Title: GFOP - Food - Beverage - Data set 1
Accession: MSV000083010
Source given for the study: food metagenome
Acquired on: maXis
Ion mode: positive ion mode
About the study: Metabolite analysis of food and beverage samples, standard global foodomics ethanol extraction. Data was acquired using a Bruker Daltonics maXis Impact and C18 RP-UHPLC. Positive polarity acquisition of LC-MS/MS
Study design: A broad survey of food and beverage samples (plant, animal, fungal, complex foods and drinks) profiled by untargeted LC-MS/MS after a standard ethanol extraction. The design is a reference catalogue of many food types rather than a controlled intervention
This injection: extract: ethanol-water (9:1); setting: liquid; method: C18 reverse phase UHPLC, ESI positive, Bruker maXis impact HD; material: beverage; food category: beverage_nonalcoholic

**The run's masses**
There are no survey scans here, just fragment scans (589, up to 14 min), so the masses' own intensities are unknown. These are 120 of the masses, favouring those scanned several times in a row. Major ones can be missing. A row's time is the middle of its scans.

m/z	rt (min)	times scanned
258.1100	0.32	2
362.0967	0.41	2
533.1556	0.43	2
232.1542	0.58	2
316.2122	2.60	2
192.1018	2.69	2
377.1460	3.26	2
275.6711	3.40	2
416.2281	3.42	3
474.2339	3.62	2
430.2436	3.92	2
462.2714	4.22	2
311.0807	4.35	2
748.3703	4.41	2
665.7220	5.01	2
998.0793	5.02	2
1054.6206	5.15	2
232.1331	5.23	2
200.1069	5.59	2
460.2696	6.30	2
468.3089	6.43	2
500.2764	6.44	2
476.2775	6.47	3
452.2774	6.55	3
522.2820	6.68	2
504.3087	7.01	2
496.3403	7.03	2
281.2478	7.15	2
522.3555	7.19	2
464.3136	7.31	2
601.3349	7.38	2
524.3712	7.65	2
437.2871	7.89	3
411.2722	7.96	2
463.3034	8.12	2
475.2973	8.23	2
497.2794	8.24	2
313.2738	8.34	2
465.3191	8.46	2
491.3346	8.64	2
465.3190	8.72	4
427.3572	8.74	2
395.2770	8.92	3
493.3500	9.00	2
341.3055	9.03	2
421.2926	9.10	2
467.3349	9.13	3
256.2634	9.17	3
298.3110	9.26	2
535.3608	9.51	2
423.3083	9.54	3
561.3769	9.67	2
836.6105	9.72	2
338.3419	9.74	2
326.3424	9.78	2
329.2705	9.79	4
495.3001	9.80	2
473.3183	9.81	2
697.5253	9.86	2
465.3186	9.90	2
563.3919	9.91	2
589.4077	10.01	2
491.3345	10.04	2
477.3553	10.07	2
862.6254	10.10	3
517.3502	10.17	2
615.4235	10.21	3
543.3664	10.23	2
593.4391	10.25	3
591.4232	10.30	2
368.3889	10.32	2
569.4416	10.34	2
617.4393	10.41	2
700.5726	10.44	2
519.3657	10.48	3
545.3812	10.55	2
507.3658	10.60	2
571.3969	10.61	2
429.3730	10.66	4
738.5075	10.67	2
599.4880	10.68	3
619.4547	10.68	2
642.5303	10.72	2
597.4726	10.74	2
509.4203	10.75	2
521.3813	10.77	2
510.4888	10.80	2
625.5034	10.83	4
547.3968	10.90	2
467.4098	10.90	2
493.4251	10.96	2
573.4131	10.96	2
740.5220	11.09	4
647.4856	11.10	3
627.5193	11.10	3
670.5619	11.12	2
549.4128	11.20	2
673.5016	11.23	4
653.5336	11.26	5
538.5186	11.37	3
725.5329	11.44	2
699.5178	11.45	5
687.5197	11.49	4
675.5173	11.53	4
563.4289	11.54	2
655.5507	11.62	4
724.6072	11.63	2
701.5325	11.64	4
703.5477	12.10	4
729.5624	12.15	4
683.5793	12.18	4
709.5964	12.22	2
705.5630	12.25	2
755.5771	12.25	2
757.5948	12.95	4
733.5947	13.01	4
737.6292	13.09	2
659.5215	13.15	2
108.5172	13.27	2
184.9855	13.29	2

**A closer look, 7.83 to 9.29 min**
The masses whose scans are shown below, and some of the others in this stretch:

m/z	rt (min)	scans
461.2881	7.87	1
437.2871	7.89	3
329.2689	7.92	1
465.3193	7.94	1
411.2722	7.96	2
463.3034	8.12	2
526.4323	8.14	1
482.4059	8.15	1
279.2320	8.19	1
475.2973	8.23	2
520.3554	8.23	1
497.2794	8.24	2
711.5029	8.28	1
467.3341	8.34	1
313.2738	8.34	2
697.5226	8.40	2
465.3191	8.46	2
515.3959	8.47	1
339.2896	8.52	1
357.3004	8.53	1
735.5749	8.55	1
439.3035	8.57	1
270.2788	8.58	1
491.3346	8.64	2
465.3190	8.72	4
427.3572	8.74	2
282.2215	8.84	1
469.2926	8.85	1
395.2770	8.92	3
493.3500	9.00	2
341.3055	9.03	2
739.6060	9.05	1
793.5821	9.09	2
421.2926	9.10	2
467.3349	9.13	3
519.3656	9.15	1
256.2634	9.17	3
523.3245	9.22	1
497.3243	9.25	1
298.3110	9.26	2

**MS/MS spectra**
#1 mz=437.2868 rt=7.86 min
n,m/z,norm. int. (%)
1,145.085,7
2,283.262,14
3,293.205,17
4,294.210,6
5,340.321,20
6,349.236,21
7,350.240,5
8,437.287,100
Ion formula probably C23H42NaO6+.

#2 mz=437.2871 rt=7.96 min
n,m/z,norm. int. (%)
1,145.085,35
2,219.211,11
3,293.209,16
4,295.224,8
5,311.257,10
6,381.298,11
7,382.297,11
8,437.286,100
Ion formula probably C23H42NaO6+.
Annotated peaks: 145.085 C7H13O3+ | 219.211 C16H27+ | 295.224 C16H32NaO3+ | 311.257 C19H35O3+ | 437.286 C23H42NaO6+ precursor

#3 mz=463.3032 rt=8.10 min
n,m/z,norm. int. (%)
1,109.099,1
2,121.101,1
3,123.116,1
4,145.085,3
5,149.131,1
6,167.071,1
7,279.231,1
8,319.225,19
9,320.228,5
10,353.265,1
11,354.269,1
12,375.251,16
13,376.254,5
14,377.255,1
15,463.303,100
Ion formula probably C25H44NaO6+.
Annotated peaks: 145.085 C7H13O3+ | 319.225 C20H31O3+ | 353.265 C19H38NaO4+ | 375.251 C21H36NaO4+ | 463.303 C25H44NaO6+ precursor

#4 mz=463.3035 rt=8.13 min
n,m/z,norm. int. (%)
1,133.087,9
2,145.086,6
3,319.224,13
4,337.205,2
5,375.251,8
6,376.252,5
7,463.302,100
Ion formula probably C25H44NaO6+.
Annotated peaks: 145.086 C7H13O3+ | 319.224 C18H32NaO3+ | 463.302 C25H44NaO6+ precursor

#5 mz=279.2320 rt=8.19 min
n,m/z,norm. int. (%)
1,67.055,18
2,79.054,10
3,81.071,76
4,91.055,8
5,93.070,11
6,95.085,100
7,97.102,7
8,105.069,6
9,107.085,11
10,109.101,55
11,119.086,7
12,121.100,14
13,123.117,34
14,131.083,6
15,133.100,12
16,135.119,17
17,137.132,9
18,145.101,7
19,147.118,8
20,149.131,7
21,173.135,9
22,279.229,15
Probably FA 18:3, C18H30O2, as [M+H]+.
Annotated peaks: 79.054 C6H7+ | 81.071 C6H9+ | 91.055 C7H7+ | 93.070 C7H9+ | 95.085 C7H11+ | 105.069 C8H9+ | 107.085 C8H11+ | 109.101 C8H13+ | 119.086 C9H11+ | 121.100 C9H13+ | 123.117 C9H15+ | 137.132 C10H17+ | 145.101 C11H13+ | 149.131 C11H17+ | 279.229 C18H31O2+ precursor

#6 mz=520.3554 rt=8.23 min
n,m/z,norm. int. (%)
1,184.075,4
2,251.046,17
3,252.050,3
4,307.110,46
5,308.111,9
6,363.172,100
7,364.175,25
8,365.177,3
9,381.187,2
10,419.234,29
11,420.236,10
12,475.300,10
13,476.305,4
[M+NH4]+ of C30H47O4P; best candidate, uncertain: bis(2,4-ditert-butylphenyl) ethyl phosphate, CCOP(=O)(Oc1ccc(C(C)(C)C)cc1C(C)(C)C)Oc1ccc(C(C)(C)C)cc1C(C)(C)C.
Candidates for C30H47O4P [M+NH4]+, with the chance of each: bis(2,4-ditert-butylphenyl) ethyl phosphate, CCOP(=O)(Oc1ccc(C(C)(C)C)cc1C(C)(C)C)Oc1ccc(C(C)(C)C)cc1C(C)(C)C 0.67 | none of these 0.33
Annotated peaks: 184.075 C12H10NO+ | 251.046 C12H12O4P+ | 363.172 C20H28O4P+ | 419.234 C24H36O4P+

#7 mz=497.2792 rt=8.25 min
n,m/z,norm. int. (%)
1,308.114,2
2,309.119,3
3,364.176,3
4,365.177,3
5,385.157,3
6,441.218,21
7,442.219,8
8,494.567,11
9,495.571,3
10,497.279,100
Ion formula probably C32H37N2O3+. A better scan would help confirm this.

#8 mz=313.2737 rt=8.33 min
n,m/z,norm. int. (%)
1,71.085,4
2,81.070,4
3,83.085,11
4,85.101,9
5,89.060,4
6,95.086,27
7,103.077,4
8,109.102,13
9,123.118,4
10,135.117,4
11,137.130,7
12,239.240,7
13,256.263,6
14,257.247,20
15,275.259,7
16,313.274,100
Probably MG 16:0, C19H38O4, as [M+H-H2O]+.
Annotated peaks: 71.085 C5H11+ | 81.070 C6H9+ | 83.085 C6H11+ | 85.101 C6H13+ | 95.086 C7H11+ | 109.102 C8H13+ | 135.117 C10H15+ | 257.247 C16H33O2+ | 313.274 C19H37O3+ precursor

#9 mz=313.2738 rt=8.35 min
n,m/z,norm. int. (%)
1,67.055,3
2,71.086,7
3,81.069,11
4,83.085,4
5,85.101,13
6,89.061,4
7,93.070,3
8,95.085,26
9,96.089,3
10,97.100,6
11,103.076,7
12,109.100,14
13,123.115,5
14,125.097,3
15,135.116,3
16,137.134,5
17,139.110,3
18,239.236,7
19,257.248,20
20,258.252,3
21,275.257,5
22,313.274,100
Ion formula C19H37O3+; adduct and structure open.
Annotated peaks: 71.086 C5H11+ | 81.069 C6H9+ | 83.085 C6H11+ | 85.101 C6H13+ | 93.070 C7H9+ | 95.085 C7H11+ | 97.100 C7H13+ | 103.076 C5H11O2+ | 109.100 C8H13+ | 135.116 C10H15+ | 239.236 C16H31O+ | 257.248 C16H33O2+ | 275.257 C16H35O3+ | 313.274 C19H37O3+ precursor

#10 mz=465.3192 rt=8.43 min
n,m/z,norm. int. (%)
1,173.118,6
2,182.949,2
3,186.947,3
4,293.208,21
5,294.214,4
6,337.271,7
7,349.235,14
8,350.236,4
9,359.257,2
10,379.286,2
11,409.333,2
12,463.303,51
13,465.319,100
Ion formula probably C25H46NaO6+.

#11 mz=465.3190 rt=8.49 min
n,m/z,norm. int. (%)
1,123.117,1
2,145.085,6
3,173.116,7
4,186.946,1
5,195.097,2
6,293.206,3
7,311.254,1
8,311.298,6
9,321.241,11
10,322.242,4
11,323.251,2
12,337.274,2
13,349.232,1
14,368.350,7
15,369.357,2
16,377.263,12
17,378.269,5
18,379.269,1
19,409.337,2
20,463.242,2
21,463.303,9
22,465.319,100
Ion formula probably C25H46NaO6+.

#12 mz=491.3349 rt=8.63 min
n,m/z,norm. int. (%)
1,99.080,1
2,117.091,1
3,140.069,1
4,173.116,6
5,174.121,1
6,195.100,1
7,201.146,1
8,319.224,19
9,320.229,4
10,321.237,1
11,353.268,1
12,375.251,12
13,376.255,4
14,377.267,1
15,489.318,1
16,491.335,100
Ion formula probably C27H48NaO6+.
Annotated peaks: 173.116 C9H17O3+ | 319.224 C18H32NaO3+ | 491.335 C27H48NaO6+ precursor

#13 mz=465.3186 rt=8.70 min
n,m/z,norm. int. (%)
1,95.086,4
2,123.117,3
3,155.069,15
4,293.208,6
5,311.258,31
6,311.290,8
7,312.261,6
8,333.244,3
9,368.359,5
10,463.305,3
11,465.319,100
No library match. Formula: undetermined. Low-mass fragments fit 123.117 C9H15+, 95.086 C7H11+.

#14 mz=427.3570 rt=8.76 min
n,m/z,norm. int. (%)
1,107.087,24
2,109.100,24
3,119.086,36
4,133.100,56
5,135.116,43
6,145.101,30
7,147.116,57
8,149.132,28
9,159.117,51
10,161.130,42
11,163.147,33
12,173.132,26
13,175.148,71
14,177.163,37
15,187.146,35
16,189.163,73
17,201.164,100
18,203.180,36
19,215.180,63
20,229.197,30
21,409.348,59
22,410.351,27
Ion formula C29H47O2+; adduct and structure open.
Annotated peaks: 109.100 C8H13+ | 119.086 C9H11+ | 133.100 C10H13+ | 135.116 C10H15+ | 145.101 C11H13+ | 147.116 C11H15+ | 149.132 C11H17+ | 159.117 C12H15+ | 163.147 C12H19+ | 173.132 C13H17+ | 175.148 C13H19+ | 177.163 C13H21+ | 189.163 C14H21+ | 203.180 C15H23+ | 215.180 C16H23+

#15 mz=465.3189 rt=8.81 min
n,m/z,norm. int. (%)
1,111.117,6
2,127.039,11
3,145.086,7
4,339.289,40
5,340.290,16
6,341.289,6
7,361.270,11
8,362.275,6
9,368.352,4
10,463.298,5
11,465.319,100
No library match. Formula: undetermined. Low-mass fragments fit 145.086 C7H13O3+, 111.117 C8H15+.

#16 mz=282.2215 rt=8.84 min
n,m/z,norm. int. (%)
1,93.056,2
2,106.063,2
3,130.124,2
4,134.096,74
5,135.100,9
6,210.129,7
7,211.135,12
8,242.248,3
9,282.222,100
Ion formula probably C20H28N+. This spectrum alone may not be enough to confirm it.
Candidates for C20H27N [M+H]+, with the chance of each: DBDPA, CC(C)(C)c1ccc(Nc2ccc(C(C)(C)C)cc2)cc1 0.24 | N-phenyl-4-(2,4,4-trimethylpentan-2-yl)aniline, CC(C)(C)CC(C)(C)c1ccc(Nc2ccccc2)cc1 0.10 | CC(C)(C)c1ccc(CC(C)(C)c2ccc(N)cc2)cc1 (in silico) 0.03 | none of these 0.63
Annotated peaks: 134.096 C9H12N+ | 211.135 C15H17N+• | 282.222 C20H28N+ precursor

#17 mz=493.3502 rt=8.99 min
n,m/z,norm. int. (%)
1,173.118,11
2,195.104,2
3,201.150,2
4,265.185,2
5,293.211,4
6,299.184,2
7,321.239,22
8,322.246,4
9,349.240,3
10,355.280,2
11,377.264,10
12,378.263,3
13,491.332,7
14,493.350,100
Ion C27H50NaO6+, likely [M+Na]+ of C27H50O6; structure open. Class: Glycerolipids.
Annotated peaks: 173.118 C9H17O3+ | 293.211 C18H29O3+ | 321.239 C18H34NaO3+ | 355.280 C19H40NaO4+ | 493.350 C27H50NaO6+ precursor

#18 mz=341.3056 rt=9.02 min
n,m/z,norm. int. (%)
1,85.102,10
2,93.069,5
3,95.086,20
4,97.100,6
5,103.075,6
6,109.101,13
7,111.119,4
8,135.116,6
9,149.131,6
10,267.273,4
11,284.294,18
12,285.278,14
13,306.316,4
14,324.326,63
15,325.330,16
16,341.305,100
Ion formula probably C21H41O3+. This spectrum alone may not be enough to confirm it.

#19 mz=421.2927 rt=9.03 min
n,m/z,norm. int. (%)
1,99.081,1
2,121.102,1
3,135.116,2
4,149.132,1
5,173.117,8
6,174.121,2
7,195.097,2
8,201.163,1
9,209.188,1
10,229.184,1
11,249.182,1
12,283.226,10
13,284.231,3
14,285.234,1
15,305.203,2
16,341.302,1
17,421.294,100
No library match. Formula: undetermined. Low-mass fragments fit 173.117 C9H17O3+, 149.132 C11H17+, 135.116 C10H15+.

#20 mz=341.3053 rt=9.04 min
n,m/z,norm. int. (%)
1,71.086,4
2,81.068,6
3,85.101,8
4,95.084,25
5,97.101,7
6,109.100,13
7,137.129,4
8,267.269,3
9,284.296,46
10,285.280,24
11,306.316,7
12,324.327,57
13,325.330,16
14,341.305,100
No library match. Formula: undetermined. Low-mass fragments fit 97.101 C7H13+, 85.101 C6H13+.

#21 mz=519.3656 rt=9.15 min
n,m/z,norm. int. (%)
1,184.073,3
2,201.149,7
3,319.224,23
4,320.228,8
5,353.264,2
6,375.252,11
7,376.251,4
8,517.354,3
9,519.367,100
Ion formula probably C29H52NaO6+.
Annotated peaks: 201.149 C11H21O3+ | 319.224 C18H32NaO3+ | 353.264 C19H38NaO4+ | 519.367 C29H52NaO6+ precursor

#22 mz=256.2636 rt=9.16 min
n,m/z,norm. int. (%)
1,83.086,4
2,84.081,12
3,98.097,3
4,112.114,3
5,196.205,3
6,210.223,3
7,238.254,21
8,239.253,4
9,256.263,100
Ion formula C16H34NO+; adduct and structure open. A better scan would help confirm this.

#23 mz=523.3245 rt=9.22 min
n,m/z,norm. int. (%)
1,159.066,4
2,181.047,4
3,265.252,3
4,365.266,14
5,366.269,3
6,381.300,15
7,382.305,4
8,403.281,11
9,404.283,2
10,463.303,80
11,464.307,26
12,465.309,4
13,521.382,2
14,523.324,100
[M+Na]+ of C27H48O8; a weak lead is 2,3-diacetyloxypropyl 12-acetyloxyoctadecanoate, CCCCCCC(CCCCCCCCCCC(=O)OCC(COC(C)=O)OC(C)=O)OC(C)=O or something close to it.
Candidates for C27H48O8 [M+Na]+, with the chance of each: 2,3-diacetyloxypropyl 12-acetyloxyoctadecanoate, CCCCCCC(CCCCCCCCCCC(=O)OCC(COC(C)=O)OC(C)=O)OC(C)=O 0.37 | 1,3-diacetyloxypropan-2-yl 12-acetyloxyoctadecanoate, CCCCCCC(CCCCCCCCCCC(=O)OC(COC(C)=O)COC(C)=O)OC(C)=O 0.07 | CCCCCCCC(CCCCCCCCCC(=O)OCC(COC(C)=O)OC(C)=O)OC(C)=O 0.06 | 2,3-diacetyloxypropyl 3-acetyloxyoctadecanoate, CCCCCCCCCCCCCCCC(CC(=O)OCC(COC(C)=O)OC(C)=O)OC(C)=O 0.03 | none of these 0.47
Annotated peaks: 181.047 C7H10NaO4+ | 365.266 C20H38NaO4+ | 381.300 C23H41O4+ | 403.281 C23H40NaO4+ | 523.324 C27H48NaO8+ precursor

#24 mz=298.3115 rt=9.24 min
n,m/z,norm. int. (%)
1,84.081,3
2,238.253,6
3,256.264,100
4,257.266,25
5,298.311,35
Ion C19H40NO+, likely [M+H]+ of C19H39NO; structure open.
Annotated peaks: 238.253 C16H32N+ | 256.264 C16H34NO+ | 298.311 C19H40NO+ precursor

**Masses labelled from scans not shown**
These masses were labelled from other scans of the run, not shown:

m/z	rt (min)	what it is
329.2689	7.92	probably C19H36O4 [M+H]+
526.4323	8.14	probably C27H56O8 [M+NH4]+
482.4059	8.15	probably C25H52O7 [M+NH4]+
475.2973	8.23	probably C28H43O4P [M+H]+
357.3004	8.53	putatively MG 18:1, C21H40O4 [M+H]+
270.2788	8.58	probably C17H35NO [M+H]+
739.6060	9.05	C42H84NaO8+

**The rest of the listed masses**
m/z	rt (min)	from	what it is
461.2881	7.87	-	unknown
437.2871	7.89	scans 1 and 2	tentatively C23H42NaO6+
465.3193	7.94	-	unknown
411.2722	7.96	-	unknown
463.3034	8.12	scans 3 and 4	tentatively C25H44NaO6+
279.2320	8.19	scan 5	likely FA 18:3, C18H30O2 [M+H]+
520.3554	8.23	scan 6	tentatively bis(2,4-ditert-butylphenyl) ethyl phosphate, C30H47O4P [M+NH4]+, usually a lab contaminant
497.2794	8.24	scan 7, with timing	tentatively C32H37N2O3+, though it may just be [M+Na]+ of the molecule that gives 475.2973 (C28H43O4P)
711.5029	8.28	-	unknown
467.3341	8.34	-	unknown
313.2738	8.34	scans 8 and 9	likely MG 16:0, C19H38O4 [M+H-H2O]+
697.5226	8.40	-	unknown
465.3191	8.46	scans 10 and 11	tentatively C25H46NaO6+
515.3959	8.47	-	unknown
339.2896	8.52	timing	probably [M+H-H2O]+ of the molecule that gives 357.3004 (putatively MG 18:1)
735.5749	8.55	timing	probably [2M+Na]+ of the molecule that gives 357.3004 (putatively MG 18:1)
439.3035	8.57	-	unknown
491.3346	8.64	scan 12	tentatively C27H48NaO6+
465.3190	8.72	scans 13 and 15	unknown
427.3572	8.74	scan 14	C29H47O2+
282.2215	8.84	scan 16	tentatively C20H28N+
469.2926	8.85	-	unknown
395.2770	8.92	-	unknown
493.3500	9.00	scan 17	probably C27H50O6 [M+Na]+
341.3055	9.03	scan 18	tentatively C21H41O3+
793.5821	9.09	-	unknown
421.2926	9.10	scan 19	unknown
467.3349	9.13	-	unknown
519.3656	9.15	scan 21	tentatively C29H52NaO6+
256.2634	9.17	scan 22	probably C16H34NO+
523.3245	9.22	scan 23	tentatively 2,3-diacetyloxypropyl 12-acetyloxyoctadecanoate or an isomer, C27H48O8 [M+Na]+
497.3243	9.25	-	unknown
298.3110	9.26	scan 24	probably C19H39NO [M+H]+

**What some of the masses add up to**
- At 8.53 min, 3 masses probably come from one molecule, putatively MG 18:1 (C21H40O4): 357.3004 [M+H]+, 339.2896 [M+H-H2O]+ and 735.5749 [2M+Na]+.